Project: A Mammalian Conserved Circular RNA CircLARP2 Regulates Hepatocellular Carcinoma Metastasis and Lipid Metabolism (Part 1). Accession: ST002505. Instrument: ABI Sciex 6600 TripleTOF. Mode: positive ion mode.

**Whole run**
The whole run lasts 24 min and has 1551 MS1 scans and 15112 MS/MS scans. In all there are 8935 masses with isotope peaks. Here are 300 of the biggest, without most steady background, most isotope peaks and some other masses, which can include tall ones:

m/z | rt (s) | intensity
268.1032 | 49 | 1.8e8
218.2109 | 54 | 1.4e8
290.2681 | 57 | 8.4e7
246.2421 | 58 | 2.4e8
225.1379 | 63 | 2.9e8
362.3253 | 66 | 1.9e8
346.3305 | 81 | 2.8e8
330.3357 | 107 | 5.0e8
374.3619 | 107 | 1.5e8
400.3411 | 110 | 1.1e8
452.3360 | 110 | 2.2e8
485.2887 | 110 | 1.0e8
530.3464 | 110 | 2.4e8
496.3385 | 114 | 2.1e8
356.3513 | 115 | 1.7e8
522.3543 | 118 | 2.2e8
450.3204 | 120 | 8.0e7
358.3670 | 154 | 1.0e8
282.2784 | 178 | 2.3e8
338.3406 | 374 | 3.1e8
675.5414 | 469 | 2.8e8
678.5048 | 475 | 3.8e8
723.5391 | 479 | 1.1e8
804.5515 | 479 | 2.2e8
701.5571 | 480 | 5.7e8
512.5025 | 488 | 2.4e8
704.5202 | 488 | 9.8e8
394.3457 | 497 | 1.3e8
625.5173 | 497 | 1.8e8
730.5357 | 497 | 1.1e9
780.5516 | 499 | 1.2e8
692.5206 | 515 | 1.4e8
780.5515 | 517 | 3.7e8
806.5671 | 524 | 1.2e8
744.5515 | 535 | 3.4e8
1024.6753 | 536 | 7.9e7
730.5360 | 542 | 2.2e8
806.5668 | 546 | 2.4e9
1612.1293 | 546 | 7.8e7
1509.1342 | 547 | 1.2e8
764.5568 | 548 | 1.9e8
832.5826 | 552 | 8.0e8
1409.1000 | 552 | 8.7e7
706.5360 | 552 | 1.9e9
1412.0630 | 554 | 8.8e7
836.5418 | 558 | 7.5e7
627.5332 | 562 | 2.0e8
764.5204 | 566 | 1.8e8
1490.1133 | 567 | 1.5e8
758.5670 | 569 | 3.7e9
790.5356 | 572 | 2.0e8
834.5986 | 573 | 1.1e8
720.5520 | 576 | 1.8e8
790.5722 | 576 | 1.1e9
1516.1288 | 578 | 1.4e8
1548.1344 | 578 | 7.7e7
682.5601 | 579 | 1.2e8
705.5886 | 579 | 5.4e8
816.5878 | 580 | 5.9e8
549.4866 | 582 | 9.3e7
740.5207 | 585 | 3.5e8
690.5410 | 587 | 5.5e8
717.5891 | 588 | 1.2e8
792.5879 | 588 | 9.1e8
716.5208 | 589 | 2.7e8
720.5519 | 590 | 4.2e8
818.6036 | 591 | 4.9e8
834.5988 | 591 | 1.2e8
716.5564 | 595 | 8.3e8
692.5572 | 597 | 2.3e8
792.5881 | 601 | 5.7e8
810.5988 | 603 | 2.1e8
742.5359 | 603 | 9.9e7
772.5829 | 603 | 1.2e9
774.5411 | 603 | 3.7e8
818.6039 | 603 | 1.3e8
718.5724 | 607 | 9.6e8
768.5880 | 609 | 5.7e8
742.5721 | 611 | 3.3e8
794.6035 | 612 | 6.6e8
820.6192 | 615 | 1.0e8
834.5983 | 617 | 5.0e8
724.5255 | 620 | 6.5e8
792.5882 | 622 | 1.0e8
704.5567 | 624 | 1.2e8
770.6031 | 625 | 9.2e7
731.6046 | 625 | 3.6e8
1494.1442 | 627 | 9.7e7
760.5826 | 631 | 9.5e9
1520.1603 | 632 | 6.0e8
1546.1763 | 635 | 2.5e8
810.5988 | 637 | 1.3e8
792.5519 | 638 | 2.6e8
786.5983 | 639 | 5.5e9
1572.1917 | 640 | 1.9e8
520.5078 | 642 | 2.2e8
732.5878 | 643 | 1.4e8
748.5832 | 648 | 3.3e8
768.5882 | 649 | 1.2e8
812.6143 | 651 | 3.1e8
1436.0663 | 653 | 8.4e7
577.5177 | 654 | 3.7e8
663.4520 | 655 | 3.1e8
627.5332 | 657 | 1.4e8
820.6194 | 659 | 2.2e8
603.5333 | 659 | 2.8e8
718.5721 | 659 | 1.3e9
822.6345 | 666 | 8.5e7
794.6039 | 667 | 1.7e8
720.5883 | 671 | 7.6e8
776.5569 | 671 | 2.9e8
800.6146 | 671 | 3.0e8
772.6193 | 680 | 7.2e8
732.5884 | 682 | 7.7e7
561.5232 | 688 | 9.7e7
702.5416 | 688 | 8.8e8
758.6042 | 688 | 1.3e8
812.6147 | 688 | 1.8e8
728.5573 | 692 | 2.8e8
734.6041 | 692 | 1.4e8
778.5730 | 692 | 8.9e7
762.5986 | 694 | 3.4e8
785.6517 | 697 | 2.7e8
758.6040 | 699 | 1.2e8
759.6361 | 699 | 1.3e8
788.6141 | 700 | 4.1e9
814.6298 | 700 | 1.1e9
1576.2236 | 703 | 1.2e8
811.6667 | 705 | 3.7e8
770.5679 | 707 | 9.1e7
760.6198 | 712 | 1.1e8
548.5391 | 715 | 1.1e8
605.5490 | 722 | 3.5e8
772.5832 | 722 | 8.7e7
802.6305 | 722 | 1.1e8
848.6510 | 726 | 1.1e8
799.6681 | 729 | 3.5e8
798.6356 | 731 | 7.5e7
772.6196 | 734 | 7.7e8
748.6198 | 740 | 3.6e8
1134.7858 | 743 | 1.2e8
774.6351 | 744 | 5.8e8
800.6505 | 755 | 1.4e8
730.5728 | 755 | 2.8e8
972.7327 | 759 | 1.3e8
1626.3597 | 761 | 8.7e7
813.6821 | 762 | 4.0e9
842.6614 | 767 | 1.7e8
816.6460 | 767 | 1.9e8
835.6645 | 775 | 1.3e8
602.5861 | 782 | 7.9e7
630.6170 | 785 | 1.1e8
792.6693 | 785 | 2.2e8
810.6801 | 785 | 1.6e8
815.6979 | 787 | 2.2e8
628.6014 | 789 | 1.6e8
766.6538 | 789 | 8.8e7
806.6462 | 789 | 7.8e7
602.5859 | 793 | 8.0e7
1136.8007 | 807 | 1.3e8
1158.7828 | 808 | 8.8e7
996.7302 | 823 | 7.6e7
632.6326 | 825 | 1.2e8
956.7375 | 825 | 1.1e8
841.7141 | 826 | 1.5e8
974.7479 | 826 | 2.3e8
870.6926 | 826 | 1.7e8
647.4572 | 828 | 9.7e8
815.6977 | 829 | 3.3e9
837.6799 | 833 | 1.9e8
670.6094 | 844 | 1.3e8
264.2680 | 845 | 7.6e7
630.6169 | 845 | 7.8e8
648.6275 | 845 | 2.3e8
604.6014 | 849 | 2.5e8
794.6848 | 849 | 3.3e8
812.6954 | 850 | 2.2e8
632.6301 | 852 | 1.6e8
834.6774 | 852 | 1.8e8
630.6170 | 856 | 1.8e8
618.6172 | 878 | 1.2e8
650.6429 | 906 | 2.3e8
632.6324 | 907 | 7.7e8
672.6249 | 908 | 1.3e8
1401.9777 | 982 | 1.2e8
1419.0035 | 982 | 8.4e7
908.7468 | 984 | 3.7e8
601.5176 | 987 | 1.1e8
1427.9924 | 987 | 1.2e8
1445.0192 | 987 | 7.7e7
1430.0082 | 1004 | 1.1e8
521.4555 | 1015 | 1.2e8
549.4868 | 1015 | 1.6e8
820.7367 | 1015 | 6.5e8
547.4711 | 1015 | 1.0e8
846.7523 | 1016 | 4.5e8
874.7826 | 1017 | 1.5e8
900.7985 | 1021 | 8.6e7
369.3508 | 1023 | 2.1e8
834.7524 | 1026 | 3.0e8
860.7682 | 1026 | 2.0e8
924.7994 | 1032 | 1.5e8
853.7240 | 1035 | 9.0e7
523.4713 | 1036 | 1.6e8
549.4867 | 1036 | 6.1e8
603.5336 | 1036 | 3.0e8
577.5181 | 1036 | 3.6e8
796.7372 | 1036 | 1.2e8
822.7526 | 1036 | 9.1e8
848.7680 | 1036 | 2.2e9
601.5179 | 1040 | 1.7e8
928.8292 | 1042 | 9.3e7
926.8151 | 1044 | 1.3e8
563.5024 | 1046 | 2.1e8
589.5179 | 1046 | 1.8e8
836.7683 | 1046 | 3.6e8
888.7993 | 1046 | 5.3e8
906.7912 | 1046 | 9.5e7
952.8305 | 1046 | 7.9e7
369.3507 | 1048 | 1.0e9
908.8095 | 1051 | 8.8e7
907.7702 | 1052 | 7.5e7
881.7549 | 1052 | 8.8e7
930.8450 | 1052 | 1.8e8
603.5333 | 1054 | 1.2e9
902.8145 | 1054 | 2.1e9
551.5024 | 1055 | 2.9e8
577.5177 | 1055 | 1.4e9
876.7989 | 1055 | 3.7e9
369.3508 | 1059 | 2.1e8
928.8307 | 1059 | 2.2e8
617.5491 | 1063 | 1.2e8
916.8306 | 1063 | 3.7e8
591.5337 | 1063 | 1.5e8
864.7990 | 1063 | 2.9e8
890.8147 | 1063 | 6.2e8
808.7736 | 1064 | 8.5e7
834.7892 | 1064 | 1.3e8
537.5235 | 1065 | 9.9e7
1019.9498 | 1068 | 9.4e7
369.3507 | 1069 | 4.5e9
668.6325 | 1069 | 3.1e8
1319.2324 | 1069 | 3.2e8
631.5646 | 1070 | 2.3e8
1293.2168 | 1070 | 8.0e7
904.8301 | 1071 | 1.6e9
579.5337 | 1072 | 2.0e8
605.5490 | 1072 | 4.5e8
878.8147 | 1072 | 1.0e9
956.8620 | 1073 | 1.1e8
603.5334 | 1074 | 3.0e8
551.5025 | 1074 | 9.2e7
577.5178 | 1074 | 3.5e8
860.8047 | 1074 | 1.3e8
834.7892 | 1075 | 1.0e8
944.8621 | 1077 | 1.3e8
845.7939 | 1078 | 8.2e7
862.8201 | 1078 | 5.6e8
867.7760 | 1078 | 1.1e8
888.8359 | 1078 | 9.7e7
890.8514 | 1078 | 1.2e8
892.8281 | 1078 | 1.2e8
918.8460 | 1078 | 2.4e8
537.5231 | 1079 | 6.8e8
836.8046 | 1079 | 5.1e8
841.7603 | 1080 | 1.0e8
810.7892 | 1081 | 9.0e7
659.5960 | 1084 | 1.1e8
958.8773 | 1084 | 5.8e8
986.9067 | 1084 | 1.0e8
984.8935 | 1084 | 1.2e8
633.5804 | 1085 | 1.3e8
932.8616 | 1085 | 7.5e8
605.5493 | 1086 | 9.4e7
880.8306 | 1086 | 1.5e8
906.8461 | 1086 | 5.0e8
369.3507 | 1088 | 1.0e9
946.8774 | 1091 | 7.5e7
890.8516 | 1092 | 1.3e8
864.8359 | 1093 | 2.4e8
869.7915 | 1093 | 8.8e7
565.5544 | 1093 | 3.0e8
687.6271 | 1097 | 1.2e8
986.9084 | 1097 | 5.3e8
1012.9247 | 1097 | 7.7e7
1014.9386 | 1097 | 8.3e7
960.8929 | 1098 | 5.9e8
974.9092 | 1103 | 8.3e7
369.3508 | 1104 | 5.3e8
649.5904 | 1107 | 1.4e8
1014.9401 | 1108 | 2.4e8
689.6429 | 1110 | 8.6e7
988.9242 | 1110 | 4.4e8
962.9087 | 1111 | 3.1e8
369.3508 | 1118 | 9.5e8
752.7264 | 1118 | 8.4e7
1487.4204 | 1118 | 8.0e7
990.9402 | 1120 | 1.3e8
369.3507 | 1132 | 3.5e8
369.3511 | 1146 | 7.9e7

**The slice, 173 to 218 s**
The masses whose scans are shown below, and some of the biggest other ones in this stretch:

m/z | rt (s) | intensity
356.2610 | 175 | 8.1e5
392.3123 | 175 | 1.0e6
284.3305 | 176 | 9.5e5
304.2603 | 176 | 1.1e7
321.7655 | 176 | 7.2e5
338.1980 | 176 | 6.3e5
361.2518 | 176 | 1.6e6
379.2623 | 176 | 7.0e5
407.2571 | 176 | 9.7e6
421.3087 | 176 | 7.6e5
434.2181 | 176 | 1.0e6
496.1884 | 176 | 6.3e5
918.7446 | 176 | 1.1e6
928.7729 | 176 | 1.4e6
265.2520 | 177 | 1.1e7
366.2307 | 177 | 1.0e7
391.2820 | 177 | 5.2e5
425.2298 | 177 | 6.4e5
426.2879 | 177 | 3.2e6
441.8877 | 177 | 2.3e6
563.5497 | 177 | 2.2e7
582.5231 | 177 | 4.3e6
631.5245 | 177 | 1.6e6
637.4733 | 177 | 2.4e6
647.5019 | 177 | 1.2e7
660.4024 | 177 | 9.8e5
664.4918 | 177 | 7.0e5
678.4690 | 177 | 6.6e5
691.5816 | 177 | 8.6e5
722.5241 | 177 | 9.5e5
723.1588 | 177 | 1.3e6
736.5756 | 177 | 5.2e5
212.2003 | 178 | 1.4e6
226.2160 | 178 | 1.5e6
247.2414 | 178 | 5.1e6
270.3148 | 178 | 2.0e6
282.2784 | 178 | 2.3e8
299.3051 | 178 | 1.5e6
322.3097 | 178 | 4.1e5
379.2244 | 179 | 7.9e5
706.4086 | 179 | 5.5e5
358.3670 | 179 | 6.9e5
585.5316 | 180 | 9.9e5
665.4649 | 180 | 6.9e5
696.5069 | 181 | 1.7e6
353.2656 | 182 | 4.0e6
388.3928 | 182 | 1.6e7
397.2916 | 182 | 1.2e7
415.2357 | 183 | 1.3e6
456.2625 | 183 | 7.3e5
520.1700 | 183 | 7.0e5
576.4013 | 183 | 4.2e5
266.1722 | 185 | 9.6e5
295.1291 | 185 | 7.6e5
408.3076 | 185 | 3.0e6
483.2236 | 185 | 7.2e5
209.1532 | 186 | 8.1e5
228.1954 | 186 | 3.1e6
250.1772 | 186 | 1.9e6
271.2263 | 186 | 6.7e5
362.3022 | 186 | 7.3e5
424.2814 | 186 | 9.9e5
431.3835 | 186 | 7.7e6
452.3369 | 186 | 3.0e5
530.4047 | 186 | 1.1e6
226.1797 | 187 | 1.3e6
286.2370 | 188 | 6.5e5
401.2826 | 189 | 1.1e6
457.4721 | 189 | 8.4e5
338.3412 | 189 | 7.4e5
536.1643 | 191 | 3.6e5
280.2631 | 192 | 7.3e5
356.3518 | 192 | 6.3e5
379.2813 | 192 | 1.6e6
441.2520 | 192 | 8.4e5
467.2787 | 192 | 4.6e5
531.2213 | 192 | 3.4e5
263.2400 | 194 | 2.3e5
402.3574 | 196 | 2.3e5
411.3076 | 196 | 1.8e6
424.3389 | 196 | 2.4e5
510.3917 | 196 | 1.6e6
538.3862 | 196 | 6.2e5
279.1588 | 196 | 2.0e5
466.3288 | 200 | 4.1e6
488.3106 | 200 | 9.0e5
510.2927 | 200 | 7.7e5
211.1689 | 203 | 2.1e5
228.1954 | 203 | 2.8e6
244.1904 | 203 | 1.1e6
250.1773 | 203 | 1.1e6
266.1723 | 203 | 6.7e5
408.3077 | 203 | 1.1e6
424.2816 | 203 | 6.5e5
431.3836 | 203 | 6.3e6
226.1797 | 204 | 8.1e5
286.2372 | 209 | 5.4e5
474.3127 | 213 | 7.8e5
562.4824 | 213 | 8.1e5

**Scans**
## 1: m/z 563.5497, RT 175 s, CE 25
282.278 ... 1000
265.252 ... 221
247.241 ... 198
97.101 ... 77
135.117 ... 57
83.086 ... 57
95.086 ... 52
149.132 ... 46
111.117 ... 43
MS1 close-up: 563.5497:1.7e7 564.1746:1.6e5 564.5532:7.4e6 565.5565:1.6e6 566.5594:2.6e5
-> Composition C36H71N2O2+; not identified further. Estimated probability 1.00.
Peaks:
  83.086 C6H11+
  95.086 C7H11+
  97.101 C7H13+
  111.117 C8H15+
  135.117 C10H15+
  149.132 C11H17+
  247.241 C18H31+
  265.252 C18H33O+
  282.278 C18H36NO+

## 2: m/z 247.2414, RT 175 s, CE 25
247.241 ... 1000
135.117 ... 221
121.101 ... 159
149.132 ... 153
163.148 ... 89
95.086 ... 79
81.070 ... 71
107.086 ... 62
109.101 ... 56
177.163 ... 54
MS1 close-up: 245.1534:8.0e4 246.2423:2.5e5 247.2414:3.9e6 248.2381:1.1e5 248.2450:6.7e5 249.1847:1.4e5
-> Elutes with scan 1, which has this ion among its fragments, so it may be a piece formed before the scan. Going by this scan only: Composition C18H31+; not identified further. May be an in-source fragment. Estimated probability 1.00.
Peaks:
  81.070 C6H9+ (C12H22 lost)
  95.086 C7H11+ (C11H20 lost)
  107.086 C8H11+ (C10H20 lost)
  109.101 C8H13+ (C10H18 lost)
  121.101 C9H13+ (C9H18 lost)
  135.117 C10H15+ (C8H16 lost)
  149.132 C11H17+ (C7H14 lost)
  163.148 C12H19+ (C6H12 lost)
  177.163 C13H21+ (C5H10 lost)
  247.241 C18H31+ (precursor)

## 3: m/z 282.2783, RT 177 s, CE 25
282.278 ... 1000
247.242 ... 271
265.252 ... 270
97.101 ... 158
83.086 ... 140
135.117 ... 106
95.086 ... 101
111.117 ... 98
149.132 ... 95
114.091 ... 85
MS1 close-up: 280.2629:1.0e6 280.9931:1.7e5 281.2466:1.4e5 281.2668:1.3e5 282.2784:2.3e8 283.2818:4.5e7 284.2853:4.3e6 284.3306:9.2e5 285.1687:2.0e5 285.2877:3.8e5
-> Composition C18H36NO+; not identified further. Estimated probability 1.00.
Peaks:
  83.086 C6H11+ (C12H25NO lost)
  95.086 C7H11+ (C11H25NO lost)
  97.101 C7H13+ (C11H23NO lost)
  111.117 C8H15+ (C10H21NO lost)
  114.091 C6H12NO+ (C12H24 lost)
  135.117 C10H15+
  149.132 C11H17+
  247.242 C18H31+ (H2O + NH3 lost)
  265.252 C18H33O+ (NH3 lost)
  282.278 C18H36NO+ (precursor)

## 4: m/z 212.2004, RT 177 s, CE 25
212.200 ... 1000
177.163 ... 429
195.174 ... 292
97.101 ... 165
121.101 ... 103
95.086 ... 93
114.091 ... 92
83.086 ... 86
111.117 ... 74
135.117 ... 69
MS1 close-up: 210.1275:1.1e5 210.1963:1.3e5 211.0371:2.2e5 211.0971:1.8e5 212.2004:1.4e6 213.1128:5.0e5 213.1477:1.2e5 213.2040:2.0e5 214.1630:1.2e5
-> Composition C13H26NO+; not identified further. Estimated probability 0.99.
Peaks:
  83.086 C6H11+ (C7H15NO lost)
  95.086 C7H11+ (C6H15NO lost)
  97.101 C7H13+ (C6H13NO lost)
  111.117 C8H15+ (C5H11NO lost)
  114.091 C6H12NO+ (C7H14 lost)
  135.117 C10H15+
  177.163 C13H21+ (H2O + NH3 lost)
  195.174 C13H23O+ (NH3 lost)
  212.200 C13H26NO+ (precursor)

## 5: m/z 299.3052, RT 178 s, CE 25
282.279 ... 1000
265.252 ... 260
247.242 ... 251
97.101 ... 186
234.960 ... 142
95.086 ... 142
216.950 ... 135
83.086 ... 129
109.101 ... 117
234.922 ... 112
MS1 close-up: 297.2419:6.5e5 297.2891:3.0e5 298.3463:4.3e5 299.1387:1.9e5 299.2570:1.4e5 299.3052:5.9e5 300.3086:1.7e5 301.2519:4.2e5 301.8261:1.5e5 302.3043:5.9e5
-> Comes out with scan 3, and the two masses fit one molecule, C18H35NO, as [M+H]+ there and [M+NH4]+ here. So this ion is probably C18H39N2O+.
Peaks:
  83.086 C6H11+
  95.086 C7H11+
  97.101 C7H13+
  109.101 C8H13+
  282.279 C18H36NO+ (NH3 lost)

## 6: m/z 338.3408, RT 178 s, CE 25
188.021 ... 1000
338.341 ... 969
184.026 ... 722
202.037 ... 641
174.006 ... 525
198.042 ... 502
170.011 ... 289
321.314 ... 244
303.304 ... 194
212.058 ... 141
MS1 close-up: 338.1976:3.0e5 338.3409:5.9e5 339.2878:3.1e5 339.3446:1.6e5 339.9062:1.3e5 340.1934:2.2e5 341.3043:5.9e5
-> Tentative composition C22H44NO+. Much of the strong signal is not assigned to this ion.

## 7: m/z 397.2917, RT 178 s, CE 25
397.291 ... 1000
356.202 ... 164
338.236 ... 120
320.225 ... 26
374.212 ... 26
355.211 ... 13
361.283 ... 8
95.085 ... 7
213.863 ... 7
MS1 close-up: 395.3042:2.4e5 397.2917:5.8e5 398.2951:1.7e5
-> Composition C21H42NaO5+; not identified further. Another ion of the same compound would help confirm this.

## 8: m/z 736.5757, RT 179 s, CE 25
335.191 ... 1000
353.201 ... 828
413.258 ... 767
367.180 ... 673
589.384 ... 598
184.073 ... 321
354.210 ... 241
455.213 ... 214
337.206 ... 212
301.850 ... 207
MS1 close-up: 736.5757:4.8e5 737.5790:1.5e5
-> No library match. Formula candidates: C40H84NO6P2+, score 0.64. If C40H84NO6P2+: fragments: 413.258 C19H43O5P2+, 367.180 C16H33O5P2+, 353.201 C16H35O4P2+, 337.206 C16H35O3P2+, 335.191 C16H33O3P2+.

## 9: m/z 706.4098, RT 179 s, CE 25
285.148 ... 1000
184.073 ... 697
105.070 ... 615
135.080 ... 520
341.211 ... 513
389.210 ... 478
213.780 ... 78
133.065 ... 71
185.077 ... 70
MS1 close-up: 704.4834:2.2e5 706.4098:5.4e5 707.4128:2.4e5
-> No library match. No formula scored well. Fragments with one fitting formula: 135.080 C9H11O+, 133.065 C9H9O+, 105.070 C8H9+.

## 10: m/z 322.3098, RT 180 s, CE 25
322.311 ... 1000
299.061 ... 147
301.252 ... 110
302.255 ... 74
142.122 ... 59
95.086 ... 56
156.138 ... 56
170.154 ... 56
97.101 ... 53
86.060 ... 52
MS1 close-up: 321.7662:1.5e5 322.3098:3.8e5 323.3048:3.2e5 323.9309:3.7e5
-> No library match. No formula scored well. Fragments with one fitting formula: 170.154 C10H20NO+, 156.138 C9H18NO+, 142.122 C8H16NO+, 97.101 C7H13+, 95.086 C7H11+, 86.060 C4H8NO+.

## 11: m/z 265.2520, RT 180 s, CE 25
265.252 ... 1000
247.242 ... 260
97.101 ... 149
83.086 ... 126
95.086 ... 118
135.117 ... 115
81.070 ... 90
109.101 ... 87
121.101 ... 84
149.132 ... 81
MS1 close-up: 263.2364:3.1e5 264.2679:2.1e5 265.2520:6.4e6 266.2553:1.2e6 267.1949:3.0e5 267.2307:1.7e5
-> Appears at about the same time as scan 1, which has this ion among its fragments, so it may be a piece formed before the scan. From this scan alone: Composition C18H33O+; not identified further. Estimated probability 1.00. Likely class: Fatty Acyls.
Peaks:
  81.070 C6H9+ (C12H24O lost)
  83.086 C6H11+ (C12H22O lost)
  95.086 C7H11+ (C11H22O lost)
  97.101 C7H13+ (C11H20O lost)
  109.101 C8H13+ (C10H20O lost)
  121.101 C9H13+ (C9H20O lost)
  135.117 C10H15+ (C8H18O lost)
  149.132 C11H17+ (C7H16O lost)
  247.242 C18H31+ (H2O lost)
  265.252 C18H33O+ (precursor)

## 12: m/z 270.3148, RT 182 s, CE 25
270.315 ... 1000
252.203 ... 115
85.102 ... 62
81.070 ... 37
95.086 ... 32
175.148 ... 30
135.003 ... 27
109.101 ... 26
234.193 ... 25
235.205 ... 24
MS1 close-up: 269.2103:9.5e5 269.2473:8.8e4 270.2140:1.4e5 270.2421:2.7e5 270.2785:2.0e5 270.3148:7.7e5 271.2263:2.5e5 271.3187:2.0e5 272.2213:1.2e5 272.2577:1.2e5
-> Composition C18H40N+; not identified further.

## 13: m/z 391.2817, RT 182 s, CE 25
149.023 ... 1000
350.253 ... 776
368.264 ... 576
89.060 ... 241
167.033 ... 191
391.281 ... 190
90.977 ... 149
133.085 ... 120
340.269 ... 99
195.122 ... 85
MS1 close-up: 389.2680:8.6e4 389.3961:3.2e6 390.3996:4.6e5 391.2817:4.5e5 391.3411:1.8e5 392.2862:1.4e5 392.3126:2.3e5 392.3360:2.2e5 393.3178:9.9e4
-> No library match. No formula scored well. Fragments with one fitting formula: 149.023 C8H5O3+, 89.060 C4H9O2+. Often a marker: 149.023 (phthalate), 89.060 (polyethylene glycol unit); isomers are possible.

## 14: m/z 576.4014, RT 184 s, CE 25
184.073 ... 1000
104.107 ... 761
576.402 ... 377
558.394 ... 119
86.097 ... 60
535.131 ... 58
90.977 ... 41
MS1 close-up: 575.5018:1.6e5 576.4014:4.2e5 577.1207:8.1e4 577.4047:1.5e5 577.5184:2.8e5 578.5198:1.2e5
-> [M+H]+ of LPC 22:2, C30H58NO7P (rule-based lipid annotation). Double-bond position and branching are not determined.
Peaks:
  86.097 C5H12N+
  104.107 C5H14NO+
  184.073 C5H15NO4P+
  558.394 C30H57NO6P+ (H2O lost)
  576.402 C30H59NO7P+ (precursor)

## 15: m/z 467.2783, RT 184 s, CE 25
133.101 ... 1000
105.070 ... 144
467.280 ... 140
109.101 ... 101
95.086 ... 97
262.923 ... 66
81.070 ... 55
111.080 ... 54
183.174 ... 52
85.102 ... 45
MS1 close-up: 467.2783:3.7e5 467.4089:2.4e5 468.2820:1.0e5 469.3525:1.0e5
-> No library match. Formula candidates: C29H39O5+, score 0.89. If C29H39O5+: fragments: 183.174 C12H23O+, 133.101 C10H13+, 111.080 C7H11O+, 109.101 C8H13+, 105.070 C8H9+, 95.086 C7H11+, 85.102 C6H13+, 81.070 C6H9+.

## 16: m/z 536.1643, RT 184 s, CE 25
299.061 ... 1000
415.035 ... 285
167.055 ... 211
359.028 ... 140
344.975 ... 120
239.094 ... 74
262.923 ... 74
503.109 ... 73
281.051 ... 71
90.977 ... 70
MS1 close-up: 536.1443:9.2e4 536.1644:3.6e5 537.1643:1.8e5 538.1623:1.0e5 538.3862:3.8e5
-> Reads as siloxane background ion. Estimated probability 0.95.

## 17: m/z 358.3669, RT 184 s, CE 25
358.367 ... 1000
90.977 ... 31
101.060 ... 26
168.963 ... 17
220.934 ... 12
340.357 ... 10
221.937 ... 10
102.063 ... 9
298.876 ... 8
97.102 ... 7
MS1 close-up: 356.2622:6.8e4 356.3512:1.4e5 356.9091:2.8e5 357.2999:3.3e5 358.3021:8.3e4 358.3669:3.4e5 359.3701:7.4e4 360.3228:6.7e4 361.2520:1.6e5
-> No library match. No formula scored well. Mass differences fit H2O to 340.357. Fragments with one fitting formula: 101.060 C5H9O2+, 97.102 C7H13+.

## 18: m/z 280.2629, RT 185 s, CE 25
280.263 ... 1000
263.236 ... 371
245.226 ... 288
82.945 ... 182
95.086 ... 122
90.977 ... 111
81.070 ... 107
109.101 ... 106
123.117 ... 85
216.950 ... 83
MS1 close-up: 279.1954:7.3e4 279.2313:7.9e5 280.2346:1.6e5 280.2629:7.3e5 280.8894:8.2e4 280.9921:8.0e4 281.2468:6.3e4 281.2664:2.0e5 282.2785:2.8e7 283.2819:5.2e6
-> Likely the lipid FA 18:2 amide (C18H33NO, [M+H]+). This scan alone may not settle the call. Estimated probability 0.77.
Peaks:
  81.070 C6H9+ (C12H25NO lost)
  95.086 C7H11+ (C11H23NO lost)
  109.101 C8H13+ (C10H21NO lost)
  123.117 C9H15+ (C9H19NO lost)
  263.236 C18H31O+ (NH3 lost)
  280.263 C18H34NO+ (precursor)

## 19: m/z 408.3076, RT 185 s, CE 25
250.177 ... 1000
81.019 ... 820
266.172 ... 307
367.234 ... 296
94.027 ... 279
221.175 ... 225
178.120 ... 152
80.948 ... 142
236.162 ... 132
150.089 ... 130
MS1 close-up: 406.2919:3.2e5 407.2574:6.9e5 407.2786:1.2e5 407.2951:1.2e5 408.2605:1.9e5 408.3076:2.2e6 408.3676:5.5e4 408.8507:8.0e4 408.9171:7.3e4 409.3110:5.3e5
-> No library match. Formula candidates: C22H43NNaO4+, score 0.08.

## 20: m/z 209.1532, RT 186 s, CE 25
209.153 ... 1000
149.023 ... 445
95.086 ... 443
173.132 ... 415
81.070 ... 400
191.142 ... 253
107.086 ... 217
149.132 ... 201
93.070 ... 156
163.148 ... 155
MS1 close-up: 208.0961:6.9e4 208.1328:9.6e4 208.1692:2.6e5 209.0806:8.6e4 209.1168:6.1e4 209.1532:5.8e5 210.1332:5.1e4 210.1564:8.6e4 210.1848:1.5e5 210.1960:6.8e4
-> Composition C13H21O2+; not identified further. Estimated probability 0.99.
Peaks:
  81.070 C6H9+ (C7H12O2 lost)
  93.070 C7H9+ (C6H12O2 lost)
  95.086 C7H11+ (C6H10O2 lost)
  107.086 C8H11+ (C5H10O2 lost)
  149.132 C11H17+ (C2H4O2 lost)
  163.148 C12H19+ (CH2O2 lost)
  173.132 C13H17+ (2 H2O lost)
  191.142 C13H19O+ (H2O lost)
  209.153 C13H21O2+ (precursor)

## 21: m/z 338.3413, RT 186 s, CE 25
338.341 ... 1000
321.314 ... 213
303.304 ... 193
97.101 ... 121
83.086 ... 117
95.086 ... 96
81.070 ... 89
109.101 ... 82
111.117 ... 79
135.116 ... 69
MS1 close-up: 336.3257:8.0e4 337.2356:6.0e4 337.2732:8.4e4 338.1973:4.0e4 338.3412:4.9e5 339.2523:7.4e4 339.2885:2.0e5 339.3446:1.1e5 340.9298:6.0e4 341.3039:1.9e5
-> Composition C22H44NO+; not identified further. Estimated probability 1.00.
Peaks:
  81.070 C6H9+
  83.086 C6H11+
  95.086 C7H11+
  97.101 C7H13+
  109.101 C8H13+
  111.117 C8H15+
  135.116 C10H15+
  303.304 C22H39+ (H2O + NH3 lost)
  338.341 C22H44NO+ (precursor)

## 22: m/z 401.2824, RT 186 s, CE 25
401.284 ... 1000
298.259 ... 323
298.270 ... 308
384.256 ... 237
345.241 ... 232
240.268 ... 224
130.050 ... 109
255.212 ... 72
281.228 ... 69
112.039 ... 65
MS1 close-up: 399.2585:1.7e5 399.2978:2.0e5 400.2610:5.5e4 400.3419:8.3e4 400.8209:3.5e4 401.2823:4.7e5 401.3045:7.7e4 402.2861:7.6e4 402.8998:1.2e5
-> Ion C21H41N2O3S+, likely [M+H]+ of C21H40N2O3S; structure open. Estimated probability 0.81.
Candidates for C21H40N2O3S [M+H]+, with the chance of each:
  21% CCCCCCCCCCCCCCCC1NC(C(=O)NCC(=O)O)CS1 (in silico)
  79% something else
Peaks:
  112.039 C5H6NO2+
  130.050 C5H8NO3+
  240.268 C16H34N+ (C5H7NO3S lost)
  384.256 C21H38NO3S+ (NH3 lost)
  401.284 C21H41N2O3S+ (precursor)

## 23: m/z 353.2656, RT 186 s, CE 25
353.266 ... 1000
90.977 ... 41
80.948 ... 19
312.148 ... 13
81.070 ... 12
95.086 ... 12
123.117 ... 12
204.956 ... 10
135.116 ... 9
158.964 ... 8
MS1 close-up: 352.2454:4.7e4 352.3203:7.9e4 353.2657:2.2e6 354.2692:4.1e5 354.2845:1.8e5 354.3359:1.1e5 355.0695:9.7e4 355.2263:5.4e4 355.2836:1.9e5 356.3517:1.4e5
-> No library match. No formula scored well. Fragments with one fitting formula: 123.117 C9H15+, 95.086 C7H11+, 81.070 C6H9+.

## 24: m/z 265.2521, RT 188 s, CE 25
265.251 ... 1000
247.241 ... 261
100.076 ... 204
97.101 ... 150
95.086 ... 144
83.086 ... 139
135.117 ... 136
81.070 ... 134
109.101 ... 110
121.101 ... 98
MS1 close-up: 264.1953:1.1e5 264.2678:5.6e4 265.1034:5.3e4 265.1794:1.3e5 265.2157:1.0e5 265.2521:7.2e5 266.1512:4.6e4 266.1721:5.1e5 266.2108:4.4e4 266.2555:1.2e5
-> This mass peaks at the same time as that of scan 1, which has this ion among its fragments, so it may be a piece broken off in the ion source. Without that clue: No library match. No formula scored well. Mass differences fit H2O to 247.241. Fragments with one fitting formula: 135.117 C10H15+, 121.101 C9H13+, 109.101 C8H13+, 97.101 C7H13+, 95.086 C7H11+, 83.086 C6H11+, 81.070 C6H9+.

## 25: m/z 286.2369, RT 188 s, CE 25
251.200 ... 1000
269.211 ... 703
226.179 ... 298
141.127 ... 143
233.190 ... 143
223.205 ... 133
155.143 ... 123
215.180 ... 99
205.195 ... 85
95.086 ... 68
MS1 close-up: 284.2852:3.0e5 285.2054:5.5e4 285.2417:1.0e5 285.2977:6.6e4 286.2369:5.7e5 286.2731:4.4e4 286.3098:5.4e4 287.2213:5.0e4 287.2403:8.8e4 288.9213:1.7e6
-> Composition C16H32NO3+; not identified further. Estimated probability 1.00.
Peaks:
  95.086 C7H11+ (C9H21NO3 lost)
  141.127 C9H17O+ (C7H15NO2 lost)
  155.143 C10H19O+ (C6H13NO2 lost)
  205.195 C15H25+
  215.180 C16H23+
  223.205 C15H27O+ (CH5NO2 lost)
  226.179 C13H24NO2+ (C3H8O lost)
  233.190 C16H25O+ (2 H2O + NH3 lost)
  251.200 C16H27O2+ (H2O + NH3 lost)
  269.211 C16H29O3+ (NH3 lost)

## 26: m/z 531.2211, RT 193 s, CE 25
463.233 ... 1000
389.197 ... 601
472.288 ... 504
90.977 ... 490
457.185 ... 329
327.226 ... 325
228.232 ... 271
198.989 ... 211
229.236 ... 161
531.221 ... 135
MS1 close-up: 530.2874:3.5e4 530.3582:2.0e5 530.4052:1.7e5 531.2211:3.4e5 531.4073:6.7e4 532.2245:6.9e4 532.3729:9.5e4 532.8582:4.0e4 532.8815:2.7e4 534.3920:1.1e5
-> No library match. No formula scored well.

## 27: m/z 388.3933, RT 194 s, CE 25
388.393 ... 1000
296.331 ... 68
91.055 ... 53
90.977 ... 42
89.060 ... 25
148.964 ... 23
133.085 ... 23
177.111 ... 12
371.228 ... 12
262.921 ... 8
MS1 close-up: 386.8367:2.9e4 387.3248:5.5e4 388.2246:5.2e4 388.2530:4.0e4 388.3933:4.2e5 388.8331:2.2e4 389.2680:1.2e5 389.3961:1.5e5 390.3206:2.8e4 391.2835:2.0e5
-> Tentative composition C27H50N+.

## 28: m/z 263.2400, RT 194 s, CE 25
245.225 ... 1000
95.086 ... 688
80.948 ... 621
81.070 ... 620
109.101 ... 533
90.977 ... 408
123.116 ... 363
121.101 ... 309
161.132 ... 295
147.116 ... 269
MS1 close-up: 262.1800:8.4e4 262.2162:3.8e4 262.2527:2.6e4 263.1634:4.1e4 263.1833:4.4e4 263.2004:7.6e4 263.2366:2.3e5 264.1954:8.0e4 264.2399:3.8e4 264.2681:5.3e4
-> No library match. No formula scored well.

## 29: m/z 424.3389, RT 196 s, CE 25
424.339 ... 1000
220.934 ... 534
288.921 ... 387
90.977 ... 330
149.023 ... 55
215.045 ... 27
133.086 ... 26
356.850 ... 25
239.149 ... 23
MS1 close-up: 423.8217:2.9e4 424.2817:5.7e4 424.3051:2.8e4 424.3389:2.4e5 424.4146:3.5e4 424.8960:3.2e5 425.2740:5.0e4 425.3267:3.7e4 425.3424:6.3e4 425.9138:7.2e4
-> Tentative composition C23H47NNaO4+. Another ion of the same compound would help confirm this. Much of the strong signal is not assigned to this ion.

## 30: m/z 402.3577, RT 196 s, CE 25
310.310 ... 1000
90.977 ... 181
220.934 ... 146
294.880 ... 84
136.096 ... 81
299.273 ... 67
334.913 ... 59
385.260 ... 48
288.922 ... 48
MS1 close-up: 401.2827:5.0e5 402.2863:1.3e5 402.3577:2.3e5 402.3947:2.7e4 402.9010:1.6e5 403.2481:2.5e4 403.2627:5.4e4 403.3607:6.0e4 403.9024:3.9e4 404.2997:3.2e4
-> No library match. Formula candidates: C23H48NO4+, score 0.56. If C23H48NO4+: peaks explained: 310.310 C20H40NO+, 299.273 C22H35+, 136.096 C5H14NO3+.

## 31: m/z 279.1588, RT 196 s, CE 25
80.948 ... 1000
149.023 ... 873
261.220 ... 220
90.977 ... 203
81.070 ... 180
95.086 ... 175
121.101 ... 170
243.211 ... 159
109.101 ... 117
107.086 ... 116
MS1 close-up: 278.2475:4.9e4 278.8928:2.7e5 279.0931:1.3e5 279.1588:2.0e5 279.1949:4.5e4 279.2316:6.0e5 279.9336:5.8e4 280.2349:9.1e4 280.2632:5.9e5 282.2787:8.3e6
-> Ion C16H23O4+, likely [M+H]+ of C16H22O4; structure open. Estimated probability 1.00. The spectrum may be mixed.
Candidates for C16H22O4 [M+H]+, with the chance of each:
  15% Dibutyl phthalate, CCCCOC(=O)c1ccccc1C(=O)OCCCC
  85% something else
Peaks:
  81.070 C6H9+ (C10H14O4 lost)
  95.086 C7H11+ (C9H12O4 lost)
  107.086 C8H11+ (C8H12O4 lost)
  109.101 C8H13+ (C8H10O4 lost)
  121.101 C9H13+ (C7H10O4 lost)
  149.023 C8H5O3+ (C8H18O lost)

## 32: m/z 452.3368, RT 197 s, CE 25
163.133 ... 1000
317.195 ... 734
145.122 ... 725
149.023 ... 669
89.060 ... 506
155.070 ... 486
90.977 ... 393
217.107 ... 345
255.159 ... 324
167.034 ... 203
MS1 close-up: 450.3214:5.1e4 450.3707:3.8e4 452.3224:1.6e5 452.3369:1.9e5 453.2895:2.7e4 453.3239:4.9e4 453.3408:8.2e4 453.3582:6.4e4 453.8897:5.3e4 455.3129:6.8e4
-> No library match. No formula scored well. Fragments with one fitting formula: 163.133 C8H19O3+, 155.070 C8H11O3+, 145.122 C8H17O2+, 89.060 C4H9O2+. Often a marker: 89.060 (polyethylene glycol unit); isomers are possible.

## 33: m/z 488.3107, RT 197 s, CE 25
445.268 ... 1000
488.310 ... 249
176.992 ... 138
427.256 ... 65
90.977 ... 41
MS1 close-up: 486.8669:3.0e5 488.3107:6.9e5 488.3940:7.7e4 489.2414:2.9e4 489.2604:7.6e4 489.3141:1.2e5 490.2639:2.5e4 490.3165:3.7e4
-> Likely the lipid LPE O-18:1 (C23H48NO6P, [M+Na]+). Estimated probability 0.71.
Peaks:
  176.992 C3H7NaO5P+
  445.268 C21H43NaO6P+ (C2H5N lost)
  488.310 C23H48NNaO6P+ (precursor)

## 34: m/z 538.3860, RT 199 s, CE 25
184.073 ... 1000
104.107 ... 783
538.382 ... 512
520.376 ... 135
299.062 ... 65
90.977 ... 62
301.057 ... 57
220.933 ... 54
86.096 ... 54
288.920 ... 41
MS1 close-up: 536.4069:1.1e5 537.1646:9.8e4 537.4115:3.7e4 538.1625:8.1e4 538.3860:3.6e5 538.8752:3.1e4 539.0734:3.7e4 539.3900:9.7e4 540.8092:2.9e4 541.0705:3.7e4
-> Level 3: LPC 19:0 | C27H56NO7P | [M+H]+. Branching and the place of the chain on the backbone are not determined.
Peaks:
  86.096 C5H12N+
  104.107 C5H14NO+
  184.073 C5H15NO4P+
  520.376 C27H55NO6P+ (H2O lost)
  538.382 C27H57NO7P+ (precursor)

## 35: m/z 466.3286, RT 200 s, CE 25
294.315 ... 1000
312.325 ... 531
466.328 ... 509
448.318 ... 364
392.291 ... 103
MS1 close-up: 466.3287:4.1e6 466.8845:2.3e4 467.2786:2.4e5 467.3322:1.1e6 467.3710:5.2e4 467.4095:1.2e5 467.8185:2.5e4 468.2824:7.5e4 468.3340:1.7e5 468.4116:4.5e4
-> Comes out with scan 33, and the two masses fit one molecule, C23H48NO6P, as [M+Na]+ there and [M+H]+ here. So this ion is probably C23H49NO6P+.
Peaks:
  294.315 C20H40N+ (C3H9O6P lost)
  448.318 C23H47NO5P+ (H2O lost)
  466.328 C23H49NO6P+ (precursor)

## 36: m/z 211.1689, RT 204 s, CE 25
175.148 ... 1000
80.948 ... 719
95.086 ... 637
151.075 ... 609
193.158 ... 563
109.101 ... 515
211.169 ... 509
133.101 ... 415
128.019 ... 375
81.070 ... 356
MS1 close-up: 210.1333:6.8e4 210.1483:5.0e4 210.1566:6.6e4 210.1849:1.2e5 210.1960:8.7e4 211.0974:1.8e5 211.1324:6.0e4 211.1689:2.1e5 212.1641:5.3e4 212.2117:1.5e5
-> Composition C13H23O2+; not identified further. Estimated probability 1.00.
Peaks:
  81.070 C6H9+ (C7H14O2 lost)
  95.086 C7H11+ (C6H12O2 lost)
  109.101 C8H13+ (C5H10O2 lost)
  133.101 C10H13+
  175.148 C13H19+ (2 H2O lost)
  193.158 C13H21O+ (H2O lost)
  211.169 C13H23O2+ (precursor)

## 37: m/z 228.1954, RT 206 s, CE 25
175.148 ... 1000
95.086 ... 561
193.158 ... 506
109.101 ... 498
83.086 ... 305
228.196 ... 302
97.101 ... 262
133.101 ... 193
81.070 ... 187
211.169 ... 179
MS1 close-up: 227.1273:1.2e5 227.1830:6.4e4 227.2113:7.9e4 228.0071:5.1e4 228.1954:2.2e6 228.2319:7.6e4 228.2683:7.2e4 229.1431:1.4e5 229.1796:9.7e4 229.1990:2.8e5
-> Composition C13H26NO2+; not identified further. Estimated probability 1.00. Likely class: Fatty Acyls.
Peaks:
  81.070 C6H9+ (C7H17NO2 lost)
  83.086 C6H11+ (C7H15NO2 lost)
  95.086 C7H11+ (C6H15NO2 lost)
  97.101 C7H13+ (C6H13NO2 lost)
  109.101 C8H13+ (C5H13NO2 lost)
  133.101 C10H13+
  175.148 C13H19+ (2 H2O + NH3 lost)
  193.158 C13H21O+ (H2O + NH3 lost)
  211.169 C13H23O2+ (NH3 lost)
  228.196 C13H26NO2+ (precursor)

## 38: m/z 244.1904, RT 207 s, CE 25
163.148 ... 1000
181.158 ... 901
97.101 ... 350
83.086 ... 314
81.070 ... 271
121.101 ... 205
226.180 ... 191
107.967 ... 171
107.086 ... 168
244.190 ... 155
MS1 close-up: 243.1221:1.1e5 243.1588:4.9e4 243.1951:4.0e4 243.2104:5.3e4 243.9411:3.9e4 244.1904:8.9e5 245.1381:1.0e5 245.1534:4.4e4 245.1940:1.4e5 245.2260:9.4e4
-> Composition C13H26NO3+; not identified further. Estimated probability 1.00.
Peaks:
  81.070 C6H9+ (C7H17NO3 lost)
  83.086 C6H11+ (C7H15NO3 lost)
  97.101 C7H13+ (C6H13NO3 lost)
  107.086 C8H11+
  121.101 C9H13+
  163.148 C12H19+
  181.158 C12H21O+ (CH5NO2 lost)
  226.180 C13H24NO2+ (H2O lost)
  244.190 C13H26NO3+ (precursor)

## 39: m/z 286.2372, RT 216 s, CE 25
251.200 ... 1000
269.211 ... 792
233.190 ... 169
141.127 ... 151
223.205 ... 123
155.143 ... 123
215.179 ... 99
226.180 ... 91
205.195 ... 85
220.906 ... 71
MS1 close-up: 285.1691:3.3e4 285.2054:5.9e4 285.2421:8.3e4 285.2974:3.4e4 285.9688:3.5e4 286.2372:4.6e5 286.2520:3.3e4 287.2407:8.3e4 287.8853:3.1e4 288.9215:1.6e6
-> Ion C16H32NO3+, likely [M+NH4]+ of C16H28O3; structure open. Estimated probability 0.84.
Peaks:
  141.127 C9H17O+ (C7H15NO2 lost)
  155.143 C10H19O+ (C6H13NO2 lost)
  205.195 C15H25+
  215.179 C16H23+
  223.205 C15H27O+ (CH5NO2 lost)
  226.180 C13H24NO2+ (C3H8O lost)
  233.190 C16H25O+ (2 H2O + NH3 lost)
  251.200 C16H27O2+ (H2O + NH3 lost)
  269.211 C16H29O3+ (NH3 lost)

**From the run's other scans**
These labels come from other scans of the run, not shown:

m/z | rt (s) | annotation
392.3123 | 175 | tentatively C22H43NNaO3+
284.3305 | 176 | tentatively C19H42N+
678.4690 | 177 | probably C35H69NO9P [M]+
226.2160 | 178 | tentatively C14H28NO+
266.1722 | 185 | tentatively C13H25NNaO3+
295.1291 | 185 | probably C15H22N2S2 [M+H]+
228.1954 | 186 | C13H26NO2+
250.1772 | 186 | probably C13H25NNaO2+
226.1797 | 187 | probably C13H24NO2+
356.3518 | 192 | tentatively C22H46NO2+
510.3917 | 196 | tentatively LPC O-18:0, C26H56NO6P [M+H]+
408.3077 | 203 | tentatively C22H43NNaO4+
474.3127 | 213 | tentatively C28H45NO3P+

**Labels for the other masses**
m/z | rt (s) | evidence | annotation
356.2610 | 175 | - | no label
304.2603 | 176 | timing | probably [M+Na]+ of the molecule that gives 282.2784 (C18H35NO)
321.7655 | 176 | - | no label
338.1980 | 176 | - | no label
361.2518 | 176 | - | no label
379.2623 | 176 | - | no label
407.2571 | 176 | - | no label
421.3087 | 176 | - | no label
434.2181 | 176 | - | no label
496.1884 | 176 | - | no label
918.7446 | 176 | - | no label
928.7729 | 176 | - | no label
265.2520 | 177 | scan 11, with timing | probably [M+H-NH3]+ of the molecule that gives 282.2784 (C18H35NO)
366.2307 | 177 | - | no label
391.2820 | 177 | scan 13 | no label
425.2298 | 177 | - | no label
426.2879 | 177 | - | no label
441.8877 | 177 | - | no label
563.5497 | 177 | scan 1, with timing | probably [2M+H]+ of the molecule that gives 282.2784 (C18H35NO)
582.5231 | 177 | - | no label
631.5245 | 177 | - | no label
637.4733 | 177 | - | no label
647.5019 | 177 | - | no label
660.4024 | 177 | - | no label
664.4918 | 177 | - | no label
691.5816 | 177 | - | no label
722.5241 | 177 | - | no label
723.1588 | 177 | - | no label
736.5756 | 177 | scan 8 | no label
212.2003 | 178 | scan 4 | C13H26NO+
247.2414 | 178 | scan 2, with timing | C18H31+, probably an in-source fragment of the molecule that gives 282.2784 (C18H35NO)
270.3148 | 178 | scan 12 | probably C18H40N+
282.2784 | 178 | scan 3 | C18H36NO+, which with 304.2603, 299.3051, 563.5497, 585.5316, 265.2520 and 247.2414 fits [M+H]+ of C18H35NO
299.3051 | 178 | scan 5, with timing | probably [M+NH4]+ of the molecule that gives 282.2784 (C18H35NO)
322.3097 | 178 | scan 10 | no label
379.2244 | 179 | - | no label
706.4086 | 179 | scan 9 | no label
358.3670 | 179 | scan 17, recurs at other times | no label (perhaps background, or a peak's tail)
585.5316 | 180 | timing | probably [2M+Na]+ of the molecule that gives 282.2784 (C18H35NO)
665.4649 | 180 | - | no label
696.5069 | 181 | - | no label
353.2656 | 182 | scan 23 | no label
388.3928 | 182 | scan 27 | tentatively C27H50N+
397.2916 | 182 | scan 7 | probably C21H42NaO5+
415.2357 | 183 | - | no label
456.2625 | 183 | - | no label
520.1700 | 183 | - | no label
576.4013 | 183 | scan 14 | LPC 22:2, C30H58NO7P [M+H]+
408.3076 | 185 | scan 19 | no label
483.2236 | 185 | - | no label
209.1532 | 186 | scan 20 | C13H21O2+
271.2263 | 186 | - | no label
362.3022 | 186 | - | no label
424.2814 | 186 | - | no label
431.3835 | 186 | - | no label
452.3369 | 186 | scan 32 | no label
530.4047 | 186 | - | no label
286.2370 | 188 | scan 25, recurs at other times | C16H32NO3+ (perhaps background, or a peak's tail)
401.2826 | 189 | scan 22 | probably C21H40N2O3S [M+H]+
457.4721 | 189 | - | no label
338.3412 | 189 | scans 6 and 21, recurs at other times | tentatively C22H44NO+ (the spectrum may be mixed) (perhaps background, or a peak's tail)
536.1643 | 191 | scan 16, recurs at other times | probably a siloxane background ion (perhaps background, or a peak's tail)
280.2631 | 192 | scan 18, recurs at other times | likely FA 18:2 amide, C18H33NO [M+H]+ (perhaps background, or a peak's tail)
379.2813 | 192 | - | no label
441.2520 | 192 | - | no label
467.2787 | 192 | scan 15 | no label
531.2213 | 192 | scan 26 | no label
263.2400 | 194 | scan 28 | no label
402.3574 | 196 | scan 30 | no label
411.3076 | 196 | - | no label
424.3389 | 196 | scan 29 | tentatively C23H47NNaO4+ (the spectrum may be mixed)
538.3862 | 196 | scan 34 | LPC 19:0, C27H56NO7P [M+H]+
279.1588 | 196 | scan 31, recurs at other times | probably C16H22O4 [M+H]+ (the spectrum may be mixed) (perhaps background, or a peak's tail)
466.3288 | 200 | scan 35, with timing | probably [M+H]+ of the molecule that gives 488.3106 (likely LPE O-18:1)
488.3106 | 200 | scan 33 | likely LPE O-18:1, C23H48NO6P [M+Na]+
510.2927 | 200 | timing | probably [M+2Na-H]+ of the molecule that gives 488.3106 (likely LPE O-18:1)
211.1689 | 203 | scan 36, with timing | probably [M+H-NH3]+ of the molecule that gives 228.1954 (C13H25NO2)
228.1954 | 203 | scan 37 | C13H26NO2+, which with 250.1773 and 211.1689 fits [M+H]+ of C13H25NO2
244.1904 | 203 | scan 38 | C13H26NO3+, which with 266.1723 and 226.1797 fits [M+H]+ of C13H25NO3
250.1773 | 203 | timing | probably [M+Na]+ of the molecule that gives 228.1954 (C13H25NO2)
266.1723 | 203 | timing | probably [M+Na]+ of the molecule that gives 244.1904 (C13H25NO3)
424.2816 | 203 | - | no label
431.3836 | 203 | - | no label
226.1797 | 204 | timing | probably [M+H-H2O]+ of the molecule that gives 244.1904 (C13H25NO3)
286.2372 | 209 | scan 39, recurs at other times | probably C16H28O3 [M+NH4]+ (perhaps background, or a peak's tail)
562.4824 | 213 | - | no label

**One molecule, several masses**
- At 178 s, 7 masses probably come from one molecule, C18H35NO: 282.2784 [M+H]+, 304.2603 [M+Na]+, 299.3051 [M+NH4]+, 563.5497 [2M+H]+, 585.5316 [2M+Na]+, 265.2520 [M+H-NH3]+ and 247.2414 fragment.
- At 200 s, 3 masses probably come from one molecule, likely LPE O-18:1 (C23H48NO6P): 488.3106 [M+Na]+, 466.3288 [M+H]+ and 510.2927 [M+2Na-H]+.
- At 203 s, 3 masses probably come from one molecule, C13H25NO2: 228.1954 [M+H]+, 250.1773 [M+Na]+ and 211.1689 [M+H-NH3]+.
- At 203 s, 3 masses probably come from one molecule, C13H25NO3: 244.1904 [M+H]+, 266.1723 [M+Na]+ and 226.1797 [M+H-H2O]+.